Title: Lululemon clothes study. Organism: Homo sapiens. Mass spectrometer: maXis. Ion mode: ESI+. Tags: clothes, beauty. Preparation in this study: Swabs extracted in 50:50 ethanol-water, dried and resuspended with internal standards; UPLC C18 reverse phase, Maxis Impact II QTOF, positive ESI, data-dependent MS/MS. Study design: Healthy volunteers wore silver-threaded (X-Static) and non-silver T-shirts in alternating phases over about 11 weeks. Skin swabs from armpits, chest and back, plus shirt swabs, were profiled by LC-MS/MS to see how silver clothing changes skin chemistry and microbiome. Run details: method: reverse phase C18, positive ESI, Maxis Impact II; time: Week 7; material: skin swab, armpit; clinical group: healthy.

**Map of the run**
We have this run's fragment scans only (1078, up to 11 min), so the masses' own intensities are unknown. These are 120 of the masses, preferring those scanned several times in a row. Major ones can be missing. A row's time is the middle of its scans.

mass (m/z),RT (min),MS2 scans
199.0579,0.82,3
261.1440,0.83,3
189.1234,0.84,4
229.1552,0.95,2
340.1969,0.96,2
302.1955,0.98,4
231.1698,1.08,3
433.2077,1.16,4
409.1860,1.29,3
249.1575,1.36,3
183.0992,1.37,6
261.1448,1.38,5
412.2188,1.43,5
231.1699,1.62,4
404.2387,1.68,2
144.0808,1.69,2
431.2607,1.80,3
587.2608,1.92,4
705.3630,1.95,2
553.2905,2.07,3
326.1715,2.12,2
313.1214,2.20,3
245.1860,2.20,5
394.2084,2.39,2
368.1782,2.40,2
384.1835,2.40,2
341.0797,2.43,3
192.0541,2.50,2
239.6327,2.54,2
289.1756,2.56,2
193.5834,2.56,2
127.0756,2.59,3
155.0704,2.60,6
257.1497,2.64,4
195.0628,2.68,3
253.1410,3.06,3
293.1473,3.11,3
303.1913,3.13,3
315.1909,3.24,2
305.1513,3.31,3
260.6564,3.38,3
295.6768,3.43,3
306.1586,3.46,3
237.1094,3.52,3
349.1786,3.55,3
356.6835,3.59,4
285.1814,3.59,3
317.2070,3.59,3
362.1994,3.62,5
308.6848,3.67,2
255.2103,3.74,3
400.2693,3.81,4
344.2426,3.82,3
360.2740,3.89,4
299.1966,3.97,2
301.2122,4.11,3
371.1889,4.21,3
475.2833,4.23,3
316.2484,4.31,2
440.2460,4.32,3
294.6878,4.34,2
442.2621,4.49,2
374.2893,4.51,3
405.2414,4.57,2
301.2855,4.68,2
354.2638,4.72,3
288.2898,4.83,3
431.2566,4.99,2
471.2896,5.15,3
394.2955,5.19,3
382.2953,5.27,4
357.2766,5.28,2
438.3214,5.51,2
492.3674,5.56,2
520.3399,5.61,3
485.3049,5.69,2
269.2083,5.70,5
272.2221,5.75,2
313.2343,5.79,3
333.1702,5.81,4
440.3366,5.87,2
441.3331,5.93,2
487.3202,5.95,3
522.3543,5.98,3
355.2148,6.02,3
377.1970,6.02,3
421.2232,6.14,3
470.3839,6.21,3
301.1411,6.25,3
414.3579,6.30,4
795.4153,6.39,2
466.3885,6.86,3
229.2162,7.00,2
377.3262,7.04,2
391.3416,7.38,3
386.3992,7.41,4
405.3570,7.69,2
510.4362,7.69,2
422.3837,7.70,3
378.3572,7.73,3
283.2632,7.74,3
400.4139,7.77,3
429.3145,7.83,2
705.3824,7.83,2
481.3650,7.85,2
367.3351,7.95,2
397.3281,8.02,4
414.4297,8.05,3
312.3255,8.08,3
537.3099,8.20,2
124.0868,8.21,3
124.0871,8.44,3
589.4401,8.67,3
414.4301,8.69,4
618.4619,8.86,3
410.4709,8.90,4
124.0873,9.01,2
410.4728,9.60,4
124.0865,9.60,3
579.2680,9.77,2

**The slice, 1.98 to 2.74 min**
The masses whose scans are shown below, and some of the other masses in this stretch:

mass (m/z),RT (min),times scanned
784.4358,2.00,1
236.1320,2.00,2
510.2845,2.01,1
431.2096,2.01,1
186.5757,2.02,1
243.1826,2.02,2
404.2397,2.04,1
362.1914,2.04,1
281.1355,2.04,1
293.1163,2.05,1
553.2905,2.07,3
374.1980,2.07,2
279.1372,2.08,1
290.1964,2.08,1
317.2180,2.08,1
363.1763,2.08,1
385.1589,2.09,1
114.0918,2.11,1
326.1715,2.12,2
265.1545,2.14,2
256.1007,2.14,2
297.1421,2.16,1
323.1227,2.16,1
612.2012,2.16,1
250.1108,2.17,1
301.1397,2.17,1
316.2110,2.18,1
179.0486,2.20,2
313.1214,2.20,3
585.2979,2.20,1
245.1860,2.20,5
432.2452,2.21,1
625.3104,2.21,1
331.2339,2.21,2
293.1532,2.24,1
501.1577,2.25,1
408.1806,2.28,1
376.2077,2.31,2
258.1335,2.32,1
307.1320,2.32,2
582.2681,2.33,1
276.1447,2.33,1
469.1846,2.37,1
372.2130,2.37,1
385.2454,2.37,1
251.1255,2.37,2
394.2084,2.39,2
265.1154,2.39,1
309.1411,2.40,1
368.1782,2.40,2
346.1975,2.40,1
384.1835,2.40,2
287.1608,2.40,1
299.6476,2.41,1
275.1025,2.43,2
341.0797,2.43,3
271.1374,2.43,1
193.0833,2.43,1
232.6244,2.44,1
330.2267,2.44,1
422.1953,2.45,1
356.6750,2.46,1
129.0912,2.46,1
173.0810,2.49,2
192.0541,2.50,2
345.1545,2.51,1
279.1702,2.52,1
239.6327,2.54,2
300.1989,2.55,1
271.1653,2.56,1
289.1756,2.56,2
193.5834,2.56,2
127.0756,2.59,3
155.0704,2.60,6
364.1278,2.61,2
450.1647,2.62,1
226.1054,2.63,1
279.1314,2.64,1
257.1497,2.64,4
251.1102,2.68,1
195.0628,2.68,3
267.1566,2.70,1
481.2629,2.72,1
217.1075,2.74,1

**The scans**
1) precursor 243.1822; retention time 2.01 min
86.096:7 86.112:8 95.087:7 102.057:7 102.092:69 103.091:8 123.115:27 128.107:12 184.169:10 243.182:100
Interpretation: By mass alone: 95.087 C7H11+, 86.096 C5H12N+.

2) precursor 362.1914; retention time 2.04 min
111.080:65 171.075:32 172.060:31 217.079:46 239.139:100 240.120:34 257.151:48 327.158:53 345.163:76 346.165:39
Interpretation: Precursor loses NH3 to 345.163, H2O + NH3 to 327.158. Ranked ion formulas (unconfirmed): C15H28N3O7+ 0.65. If C15H28N3O7+: assigned ions: 345.163 C15H25N2O7+, 239.139 C12H19N2O3+.

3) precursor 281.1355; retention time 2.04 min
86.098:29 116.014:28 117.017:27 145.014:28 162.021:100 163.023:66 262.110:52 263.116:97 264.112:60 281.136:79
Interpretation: By mass alone: 86.098 C5H12N+. Commonly read as 86.098 (leucine or isoleucine immonium), though other structures fit.

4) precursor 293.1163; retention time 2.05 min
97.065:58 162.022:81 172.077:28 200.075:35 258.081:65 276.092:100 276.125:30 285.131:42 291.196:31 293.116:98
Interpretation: Precursor loses NH3 to 276.092, H2O + NH3 to 258.081. Peaks explained: 276.092 C11H18NO5S+, 258.081 C11H16NO4S+, 200.075 C9H14NO2S+, 172.077 C8H14NOS+, 162.022 C5H8NO3S+, 97.065 C6H9O+. Tentative composition C11H21N2O5S+.

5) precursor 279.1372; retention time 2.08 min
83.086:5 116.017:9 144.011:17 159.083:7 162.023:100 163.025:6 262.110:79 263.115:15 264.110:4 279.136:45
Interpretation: Precursor loses NH3 to 262.110. C11H23N2O4S+; most likely C11H22N2O4S as [M+H]+. No structure assigned.

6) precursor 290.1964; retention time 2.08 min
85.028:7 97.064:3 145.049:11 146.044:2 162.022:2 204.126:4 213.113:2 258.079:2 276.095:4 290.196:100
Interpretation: Assigned product ions: 213.113 C11H17O4+, 146.044 C5H8NO4+, 145.049 C6H9O4+, 97.064 C6H9O+, 85.028 C4H5O2+. Lipid: CAR 7:0;O (C14H27NO5, [M+H]+).

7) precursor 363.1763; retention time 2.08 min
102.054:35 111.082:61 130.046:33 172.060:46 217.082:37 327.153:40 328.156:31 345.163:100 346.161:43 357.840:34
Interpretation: Precursor loses 2 H2O to 327.153. By mass alone: 111.082 C7H11O+, 102.054 C4H8NO2+.

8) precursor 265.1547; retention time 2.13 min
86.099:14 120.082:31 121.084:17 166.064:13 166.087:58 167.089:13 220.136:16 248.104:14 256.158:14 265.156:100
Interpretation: Assigned ions: 166.087 C9H12NO2+, 120.082 C8H10N+. Tentative composition C14H21N2O3+.

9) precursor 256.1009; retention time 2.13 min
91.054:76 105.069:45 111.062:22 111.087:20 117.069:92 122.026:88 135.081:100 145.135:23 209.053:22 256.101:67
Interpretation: Ranked ion formulas (unconfirmed): C12H18NO3S+ 0.19.

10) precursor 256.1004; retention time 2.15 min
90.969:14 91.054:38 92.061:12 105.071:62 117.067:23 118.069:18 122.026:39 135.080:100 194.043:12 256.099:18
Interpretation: Ranked ion formulas (unconfirmed): C12H18NO3S+ 0.33.

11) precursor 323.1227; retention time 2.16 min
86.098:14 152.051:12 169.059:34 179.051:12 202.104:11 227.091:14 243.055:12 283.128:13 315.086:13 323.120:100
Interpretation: Tentative composition C13H20N2NaO6+. Another ion of the same compound would help confirm this.

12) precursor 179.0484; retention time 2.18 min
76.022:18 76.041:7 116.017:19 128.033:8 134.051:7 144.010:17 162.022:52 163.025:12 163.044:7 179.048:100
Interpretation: Fragments: 162.022 C5H8NO3S+, 144.010 C5H6NO2S+, 116.017 C4H6NOS+, 76.022 C2H6NS+. C5H10N2O3S, [M+H]+: Cys-gly or an isomer (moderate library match). NC(CS)C(=O)NCC(=O)O

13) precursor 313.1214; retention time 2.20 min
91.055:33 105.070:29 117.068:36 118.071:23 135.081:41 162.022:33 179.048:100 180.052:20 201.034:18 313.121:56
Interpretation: C14H21N2O4S+; most likely C14H20N2O4S as [M+H]+. No structure assigned. This scan alone may not settle the call.

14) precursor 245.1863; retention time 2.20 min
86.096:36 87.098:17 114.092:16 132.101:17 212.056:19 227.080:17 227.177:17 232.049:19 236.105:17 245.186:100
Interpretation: Precursor loses H2O to 227.177. C12H25N2O3+; most likely C12H24N2O3 as [M+H]+. No structure assigned.

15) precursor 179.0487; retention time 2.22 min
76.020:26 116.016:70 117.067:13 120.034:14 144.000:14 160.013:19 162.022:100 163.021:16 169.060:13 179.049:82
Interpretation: C5H11N2O3S+; most likely C5H10N2O3S as [M+H]+. No structure assigned.
Structure candidates for C5H10N2O3S [M+H]+, most likely first: Cys-gly, NC(CS)C(=O)NCC(=O)O 43%; not listed 57%

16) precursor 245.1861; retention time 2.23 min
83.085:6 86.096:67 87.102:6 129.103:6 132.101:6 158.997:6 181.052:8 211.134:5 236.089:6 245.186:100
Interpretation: Peaks explained: 86.096 C5H12N+, 83.085 C6H11+. C12H25N2O3+; most likely C12H24N2O3 as [M+H]+. No structure assigned. Class: Carboxylic acids and derivatives.
Structure candidates for C12H24N2O3 [M+H]+, most likely first: Leucylleucine, CC(C)CC(N)C(=O)NC(CC(C)C)C(=O)O 11%; H-Leu-Ile-OH, CCC(C)C(NC(=O)C(N)CC(C)C)C(=O)O 4%; 2-[[(2S)-2-amino-4-methylpentanoyl]amino]hexanoic acid, CCCCC(NC(=O)C(N)CC(C)C)C(=O)O 4%; not listed 81%

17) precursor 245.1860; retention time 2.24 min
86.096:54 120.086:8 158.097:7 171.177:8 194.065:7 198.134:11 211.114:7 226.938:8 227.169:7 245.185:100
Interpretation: Tentative composition C12H25N2O3+.

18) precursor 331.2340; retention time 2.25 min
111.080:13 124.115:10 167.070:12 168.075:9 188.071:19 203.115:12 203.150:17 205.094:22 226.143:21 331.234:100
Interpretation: No confident match or formula.

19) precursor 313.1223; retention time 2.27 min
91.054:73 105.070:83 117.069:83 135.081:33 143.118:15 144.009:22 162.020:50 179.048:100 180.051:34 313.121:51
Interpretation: C14H21N2O4S+; most likely C14H20N2O4S as [M+H]+. No structure assigned. This scan alone may not settle the call.

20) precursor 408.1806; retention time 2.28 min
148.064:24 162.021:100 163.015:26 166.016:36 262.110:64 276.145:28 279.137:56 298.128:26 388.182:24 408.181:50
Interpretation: Precursor loses C5H7NO3 to 279.137. Peaks explained: 298.128 C14H20NO6+, 276.145 C12H22NO6+, 166.016 C4H8NO4S+, 162.021 C5H8NO3S+. Tentative composition C16H30N3O7S+.
Structure candidates for C16H29N3O7S [M+H]+, most likely first: CCCC(CCO)SCC(NC(=O)CCC(N)C(=O)O)C(=O)NCC(=O)O 38%; CC(O)CCCCSCC(NC(=O)CCC(N)C(=O)O)C(=O)NCC(=O)O (in silico) 3%; not listed 59%

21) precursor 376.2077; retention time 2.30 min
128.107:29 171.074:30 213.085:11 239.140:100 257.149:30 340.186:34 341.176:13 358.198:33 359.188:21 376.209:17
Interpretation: Precursor loses H2O to 358.198, 2 H2O to 340.186.

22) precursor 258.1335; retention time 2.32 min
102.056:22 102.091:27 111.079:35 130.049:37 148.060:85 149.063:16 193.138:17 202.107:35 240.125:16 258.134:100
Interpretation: Assigned ions: 202.107 C9H16NO4+, 148.060 C5H10NO4+, 130.049 C5H8NO3+, 111.079 C7H11O+, 102.091 C5H12NO+, 102.056 C4H8NO2+. Tentative composition C12H20NO5+. Class: Carboxylic acids and derivatives.

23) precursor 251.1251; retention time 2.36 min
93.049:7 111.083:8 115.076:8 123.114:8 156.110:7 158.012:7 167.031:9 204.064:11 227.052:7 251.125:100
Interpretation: Tentative composition C12H20NaO4+. This scan alone may not settle the call.

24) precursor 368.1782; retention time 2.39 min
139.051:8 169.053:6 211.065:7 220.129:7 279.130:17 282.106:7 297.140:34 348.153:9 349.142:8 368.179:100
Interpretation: Tentative composition C15H27N3NaO6+. Another ion of the same compound would help confirm this.

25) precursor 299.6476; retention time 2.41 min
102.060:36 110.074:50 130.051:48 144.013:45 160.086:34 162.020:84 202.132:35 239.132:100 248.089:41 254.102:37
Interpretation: Unassigned.

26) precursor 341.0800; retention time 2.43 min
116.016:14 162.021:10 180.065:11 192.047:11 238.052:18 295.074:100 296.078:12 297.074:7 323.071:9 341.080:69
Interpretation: Precursor loses CH2O2 to 295.074. Assigned ions: 295.074 C13H15N2O4S+, 116.016 C4H6NOS+. Tentative composition C14H17N2O6S+.

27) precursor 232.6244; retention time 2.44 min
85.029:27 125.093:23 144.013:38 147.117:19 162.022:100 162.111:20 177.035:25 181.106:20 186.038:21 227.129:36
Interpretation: No confident match or formula.

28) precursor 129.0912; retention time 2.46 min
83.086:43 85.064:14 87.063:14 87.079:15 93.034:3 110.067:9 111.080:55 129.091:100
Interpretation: Peaks explained: 111.080 C7H11O+, 87.079 C5H11O+, 85.064 C5H9O+, 83.086 C6H11+. Ion formula C7H13O2+; adduct and structure open.

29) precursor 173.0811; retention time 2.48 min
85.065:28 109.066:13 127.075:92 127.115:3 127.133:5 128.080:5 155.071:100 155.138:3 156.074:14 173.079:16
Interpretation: Fragments: 155.071 C8H11O3+, 127.075 C7H11O2+. C8H13O4+; most likely C8H12O4 as [M+H]+. No structure assigned.

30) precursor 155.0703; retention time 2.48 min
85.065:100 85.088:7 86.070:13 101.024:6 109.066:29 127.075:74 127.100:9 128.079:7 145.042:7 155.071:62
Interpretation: Precursor loses CO to 127.075, CH2O2 to 109.066. Ion formula C8H11O3+; adduct and structure open. This scan alone may not settle the call.

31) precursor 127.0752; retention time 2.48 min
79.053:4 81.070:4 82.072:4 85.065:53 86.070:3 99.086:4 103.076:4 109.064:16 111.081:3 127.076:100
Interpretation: Peaks explained: 109.064 C7H9O+, 85.065 C5H9O+, 81.070 C6H9+, 79.053 C6H7+. Ion formula C7H11O2+; adduct and structure open.

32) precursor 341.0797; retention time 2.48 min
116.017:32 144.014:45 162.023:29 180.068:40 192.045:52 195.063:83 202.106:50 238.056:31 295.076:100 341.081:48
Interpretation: Precursor loses CH2O2 to 295.076. Ranked ion formulas (unconfirmed): C14H17N2O6S+ 0.78. Top candidate: [M+H]+ of C14H16N2O6S. If C14H17N2O6S+: fragments: 295.076 C13H15N2O4S+, 195.063 C5H11N2O6+.

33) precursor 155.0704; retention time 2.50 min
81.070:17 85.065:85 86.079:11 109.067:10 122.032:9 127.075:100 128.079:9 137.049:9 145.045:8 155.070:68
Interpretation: Precursor loses CO to 127.075, C2H2O3 to 81.070. Ion formula C8H11O3+; adduct and structure open. This scan alone may not settle the call.

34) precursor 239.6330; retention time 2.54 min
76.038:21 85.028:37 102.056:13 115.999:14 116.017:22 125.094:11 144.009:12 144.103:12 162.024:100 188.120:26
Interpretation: Unknown.

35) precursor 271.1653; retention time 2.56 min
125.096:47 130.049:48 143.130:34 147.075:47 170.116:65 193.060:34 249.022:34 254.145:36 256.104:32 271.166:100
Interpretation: Tentative composition C13H23N2O4+. Another ion of the same compound would help confirm this. Some main peaks are unassigned, so the spectrum may be mixed.

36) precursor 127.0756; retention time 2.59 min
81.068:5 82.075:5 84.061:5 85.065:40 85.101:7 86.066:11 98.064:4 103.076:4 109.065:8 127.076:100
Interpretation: Precursor loses H2O to 109.065, C2H2O to 85.065. C7H11O2+; most likely C7H10O2 as [M+H]+. No structure assigned. This scan alone may not settle the call.
Structure candidates for C7H10O2 [M+H]+, most likely first: 5-methylhex-4-ene-2,3-dione, CC(=O)C(=O)C=C(C)C 42%; 3-methylhex-3-ene-2,5-dione, CC(=O)C=C(C)C(C)=O 11%; hept-3-ene-2,6-dione, CC(=O)C=CCC(C)=O 4%; not listed 43%

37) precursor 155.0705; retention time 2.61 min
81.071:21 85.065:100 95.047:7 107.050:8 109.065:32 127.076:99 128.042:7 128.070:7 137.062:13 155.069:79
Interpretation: Fragments: 127.076 C7H11O2+, 85.065 C5H9O+. Ion formula C8H11O3+; adduct and structure open.

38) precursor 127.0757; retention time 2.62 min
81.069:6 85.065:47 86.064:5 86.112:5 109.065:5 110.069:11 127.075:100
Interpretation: Precursor loses H2O to 109.065, C2H2O to 85.065. Peaks explained: 109.065 C7H9O+, 85.065 C5H9O+, 81.069 C6H9+. C7H11O2+; most likely C7H10O2 as [M+H]+. No structure assigned.

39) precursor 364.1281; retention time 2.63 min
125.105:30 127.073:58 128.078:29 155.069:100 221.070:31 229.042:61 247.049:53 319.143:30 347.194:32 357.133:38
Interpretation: Unassigned.

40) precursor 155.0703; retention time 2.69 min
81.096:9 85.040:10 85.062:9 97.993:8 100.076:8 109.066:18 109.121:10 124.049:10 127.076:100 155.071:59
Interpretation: Precursor loses CO to 127.076, CH2O2 to 109.066. Fragments: 127.076 C7H11O2+, 109.066 C7H9O+. C8H11O3+; most likely C8H10O3 as [M+H]+. No structure assigned.
Structure candidates for C8H10O3 [M+H]+, most likely first: 5-ethylidene-3,3-dimethyloxolane-2,4-dione, CC=C1OC(=O)C(C)(C)C1=O 17%; formyl 3-cyclopropyl-2-methylprop-2-enoate, CC(=CC1CC1)C(=O)OC=O 14%; 3a,4,5,6-tetrahydro-1,3-benzodioxole-4-carbaldehyde, O=CC1CCC=C2OCOC21 14%; 3-but-1-en-2-yloxolane-2,5-dione, C=C(CC)C1CC(=O)OC1=O 4%; not listed 51%

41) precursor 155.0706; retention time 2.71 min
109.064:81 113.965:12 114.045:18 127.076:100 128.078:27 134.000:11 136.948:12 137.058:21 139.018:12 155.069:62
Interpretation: Precursor loses CO to 127.076. Assigned ions: 127.076 C7H11O2+, 109.064 C7H9O+. C8H11O3+; most likely C8H10O3 as [M+H]+. No structure assigned.
Structure candidates for C8H10O3 [M+H]+, most likely first: Nemanifuranone A, CC=CC1=C(C)C(=O)C(O)O1 12%; Nemanilactone A, CC=CC1=C(C)C(O)C(=O)O1 5%; 4-hydroxy-5-methyl-2-propylidenefuran-3-one, CCC=C1OC(C)=C(O)C1=O 3%; not listed 80%

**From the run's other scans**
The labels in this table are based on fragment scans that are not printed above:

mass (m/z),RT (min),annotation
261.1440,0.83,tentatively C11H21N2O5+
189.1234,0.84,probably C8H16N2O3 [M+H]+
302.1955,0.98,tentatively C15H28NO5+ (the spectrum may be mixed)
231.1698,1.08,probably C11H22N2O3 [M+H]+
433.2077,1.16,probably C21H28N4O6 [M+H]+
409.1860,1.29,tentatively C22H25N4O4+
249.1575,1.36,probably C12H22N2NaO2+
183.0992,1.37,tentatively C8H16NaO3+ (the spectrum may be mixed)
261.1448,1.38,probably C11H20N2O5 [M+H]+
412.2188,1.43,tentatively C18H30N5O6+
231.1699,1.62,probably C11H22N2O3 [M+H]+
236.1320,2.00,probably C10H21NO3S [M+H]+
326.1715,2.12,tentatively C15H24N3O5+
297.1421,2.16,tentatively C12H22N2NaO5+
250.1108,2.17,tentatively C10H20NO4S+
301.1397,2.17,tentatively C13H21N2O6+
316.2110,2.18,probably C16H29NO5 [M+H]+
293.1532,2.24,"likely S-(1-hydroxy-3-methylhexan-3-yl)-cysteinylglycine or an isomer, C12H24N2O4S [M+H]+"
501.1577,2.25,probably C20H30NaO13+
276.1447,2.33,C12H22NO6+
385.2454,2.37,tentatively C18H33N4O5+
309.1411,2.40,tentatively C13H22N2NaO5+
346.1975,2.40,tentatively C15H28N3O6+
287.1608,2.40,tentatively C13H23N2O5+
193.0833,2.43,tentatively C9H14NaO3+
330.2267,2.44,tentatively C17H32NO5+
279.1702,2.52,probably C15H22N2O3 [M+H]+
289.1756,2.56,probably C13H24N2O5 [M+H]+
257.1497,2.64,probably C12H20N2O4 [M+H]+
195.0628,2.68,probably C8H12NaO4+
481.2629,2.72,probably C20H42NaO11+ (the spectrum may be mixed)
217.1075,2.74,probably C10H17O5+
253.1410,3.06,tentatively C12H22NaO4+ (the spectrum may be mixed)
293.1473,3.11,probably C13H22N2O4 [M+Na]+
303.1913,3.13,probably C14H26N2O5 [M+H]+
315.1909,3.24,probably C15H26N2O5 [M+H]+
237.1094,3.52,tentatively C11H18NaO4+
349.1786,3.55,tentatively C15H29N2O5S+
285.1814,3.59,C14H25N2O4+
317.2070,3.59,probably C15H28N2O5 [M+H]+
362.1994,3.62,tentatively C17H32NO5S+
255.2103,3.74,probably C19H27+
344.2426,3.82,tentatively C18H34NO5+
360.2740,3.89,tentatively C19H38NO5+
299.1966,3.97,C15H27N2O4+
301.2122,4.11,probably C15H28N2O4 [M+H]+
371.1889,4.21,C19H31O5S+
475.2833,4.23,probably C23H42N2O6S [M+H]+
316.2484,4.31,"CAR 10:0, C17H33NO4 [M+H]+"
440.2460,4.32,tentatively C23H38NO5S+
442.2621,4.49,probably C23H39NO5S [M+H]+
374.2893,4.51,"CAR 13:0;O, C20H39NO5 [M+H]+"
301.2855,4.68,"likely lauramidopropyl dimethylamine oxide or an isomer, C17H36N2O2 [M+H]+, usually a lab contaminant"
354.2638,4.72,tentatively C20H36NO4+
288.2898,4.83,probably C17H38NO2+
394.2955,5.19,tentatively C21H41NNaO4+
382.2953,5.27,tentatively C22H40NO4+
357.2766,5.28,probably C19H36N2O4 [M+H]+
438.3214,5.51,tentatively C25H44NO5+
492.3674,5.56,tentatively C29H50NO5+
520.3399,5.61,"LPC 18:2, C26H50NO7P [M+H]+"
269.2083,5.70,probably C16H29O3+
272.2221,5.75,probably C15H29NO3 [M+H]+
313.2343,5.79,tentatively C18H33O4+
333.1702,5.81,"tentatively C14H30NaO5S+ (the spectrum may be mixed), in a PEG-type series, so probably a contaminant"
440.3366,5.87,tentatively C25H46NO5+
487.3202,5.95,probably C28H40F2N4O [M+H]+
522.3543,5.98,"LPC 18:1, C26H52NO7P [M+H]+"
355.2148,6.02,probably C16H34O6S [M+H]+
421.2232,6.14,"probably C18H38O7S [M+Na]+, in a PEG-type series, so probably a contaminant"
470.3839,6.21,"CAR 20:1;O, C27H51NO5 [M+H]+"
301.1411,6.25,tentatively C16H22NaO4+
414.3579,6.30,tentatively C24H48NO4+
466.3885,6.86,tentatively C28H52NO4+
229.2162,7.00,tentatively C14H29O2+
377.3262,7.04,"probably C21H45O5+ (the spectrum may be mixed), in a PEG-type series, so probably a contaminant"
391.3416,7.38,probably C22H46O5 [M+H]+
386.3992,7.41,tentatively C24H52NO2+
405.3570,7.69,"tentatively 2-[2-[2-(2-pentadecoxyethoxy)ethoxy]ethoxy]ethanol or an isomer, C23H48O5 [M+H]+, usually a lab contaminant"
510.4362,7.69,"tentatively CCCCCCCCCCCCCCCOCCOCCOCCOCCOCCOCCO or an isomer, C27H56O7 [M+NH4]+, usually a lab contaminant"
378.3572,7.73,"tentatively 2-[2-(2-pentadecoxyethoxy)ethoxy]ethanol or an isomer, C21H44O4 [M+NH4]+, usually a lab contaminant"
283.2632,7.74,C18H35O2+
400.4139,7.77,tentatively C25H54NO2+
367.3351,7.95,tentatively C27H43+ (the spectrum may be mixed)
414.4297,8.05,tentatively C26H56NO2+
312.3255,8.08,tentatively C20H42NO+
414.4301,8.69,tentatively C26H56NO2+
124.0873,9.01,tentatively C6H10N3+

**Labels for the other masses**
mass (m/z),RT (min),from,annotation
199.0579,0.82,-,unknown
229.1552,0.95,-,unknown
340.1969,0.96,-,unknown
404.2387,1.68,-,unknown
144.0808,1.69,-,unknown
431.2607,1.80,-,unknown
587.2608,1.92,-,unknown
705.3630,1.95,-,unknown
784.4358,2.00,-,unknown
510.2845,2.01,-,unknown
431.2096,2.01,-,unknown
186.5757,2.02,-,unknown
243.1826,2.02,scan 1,unknown
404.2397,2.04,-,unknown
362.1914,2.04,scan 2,unknown
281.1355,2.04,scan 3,unknown
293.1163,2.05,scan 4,tentatively C11H21N2O5S+
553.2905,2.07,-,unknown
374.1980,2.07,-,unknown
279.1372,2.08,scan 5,probably C11H22N2O4S [M+H]+
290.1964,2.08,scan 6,"CAR 7:0;O, C14H27NO5 [M+H]+"
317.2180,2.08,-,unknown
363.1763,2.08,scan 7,unknown
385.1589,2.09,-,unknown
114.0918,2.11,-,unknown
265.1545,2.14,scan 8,tentatively C14H21N2O3+
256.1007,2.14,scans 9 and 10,unknown
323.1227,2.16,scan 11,tentatively C13H20N2NaO6+
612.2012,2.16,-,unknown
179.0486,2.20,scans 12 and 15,"tentatively Cys-gly or an isomer, C5H10N2O3S [M+H]+"
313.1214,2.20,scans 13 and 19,probably C14H20N2O4S [M+H]+
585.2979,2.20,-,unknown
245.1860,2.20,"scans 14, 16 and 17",probably C12H24N2O3 [M+H]+
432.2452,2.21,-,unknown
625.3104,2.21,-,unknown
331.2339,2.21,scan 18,unknown
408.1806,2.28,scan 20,tentatively C16H30N3O7S+
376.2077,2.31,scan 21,unknown
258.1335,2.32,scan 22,tentatively C12H20NO5+
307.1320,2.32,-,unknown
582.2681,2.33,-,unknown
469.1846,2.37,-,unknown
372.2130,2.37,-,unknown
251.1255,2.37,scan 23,tentatively C12H20NaO4+
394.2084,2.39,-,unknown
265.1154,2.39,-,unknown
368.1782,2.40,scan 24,tentatively C15H27N3NaO6+
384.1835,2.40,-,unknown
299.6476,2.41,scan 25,unknown
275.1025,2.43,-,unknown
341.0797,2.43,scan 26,tentatively C14H17N2O6S+
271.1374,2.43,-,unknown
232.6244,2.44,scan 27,unknown
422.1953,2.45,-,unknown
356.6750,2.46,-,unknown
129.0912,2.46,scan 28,C7H13O2+
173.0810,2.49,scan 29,probably C8H12O4 [M+H]+
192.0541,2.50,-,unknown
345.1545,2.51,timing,probably [2M+H]+ of the molecule that gives 173.0810 (C8H12O4)
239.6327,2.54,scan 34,unknown
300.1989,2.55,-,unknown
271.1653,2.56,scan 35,tentatively C13H23N2O4+ (the spectrum may be mixed)
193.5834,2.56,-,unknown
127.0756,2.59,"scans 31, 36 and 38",probably C7H10O2 [M+H]+
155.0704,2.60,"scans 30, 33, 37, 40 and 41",probably C8H10O3 [M+H]+
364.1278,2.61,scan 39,unknown
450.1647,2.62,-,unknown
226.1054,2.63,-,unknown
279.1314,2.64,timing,probably [M+Na]+ of the molecule that gives 257.1497 (C12H20N2O4)
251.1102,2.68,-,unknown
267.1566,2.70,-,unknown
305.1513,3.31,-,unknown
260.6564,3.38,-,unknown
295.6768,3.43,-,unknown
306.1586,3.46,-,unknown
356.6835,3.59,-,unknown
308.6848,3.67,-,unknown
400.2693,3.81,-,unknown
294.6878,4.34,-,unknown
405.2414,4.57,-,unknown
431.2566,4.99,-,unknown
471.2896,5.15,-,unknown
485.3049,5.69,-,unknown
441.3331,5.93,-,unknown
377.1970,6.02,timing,probably [M+Na]+ of the molecule that gives 355.2148 (C16H34O6S)
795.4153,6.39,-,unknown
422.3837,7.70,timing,"probably [M+NH4]+ of the molecule that gives 405.3570 (C23H48O5), usually a lab contaminant"
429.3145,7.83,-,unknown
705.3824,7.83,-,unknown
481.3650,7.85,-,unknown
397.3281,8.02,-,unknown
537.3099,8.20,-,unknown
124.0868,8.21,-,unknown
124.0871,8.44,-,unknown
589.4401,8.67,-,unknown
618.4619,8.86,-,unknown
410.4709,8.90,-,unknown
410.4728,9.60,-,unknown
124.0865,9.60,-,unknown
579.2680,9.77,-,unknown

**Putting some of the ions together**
- At 2.49 min, 2 masses probably come from one molecule, C8H12O4: 173.0810 [M+H]+ and 345.1545 [2M+H]+.
- At 2.64 min, 2 masses probably come from one molecule, C12H20N2O4: 257.1497 [M+H]+ and 279.1314 [M+Na]+.
- At 6.02 min, 2 masses probably come from one molecule, C16H34O6S: 355.2148 [M+H]+ and 377.1970 [M+Na]+.
- At 7.69 min, 2 masses probably come from one molecule, tentatively 2-[2-[2-(2-pentadecoxyethoxy)ethoxy]ethoxy]ethanol or an isomer (C23H48O5), usually a lab contaminant: 405.3570 [M+H]+ and 422.3837 [M+NH4]+.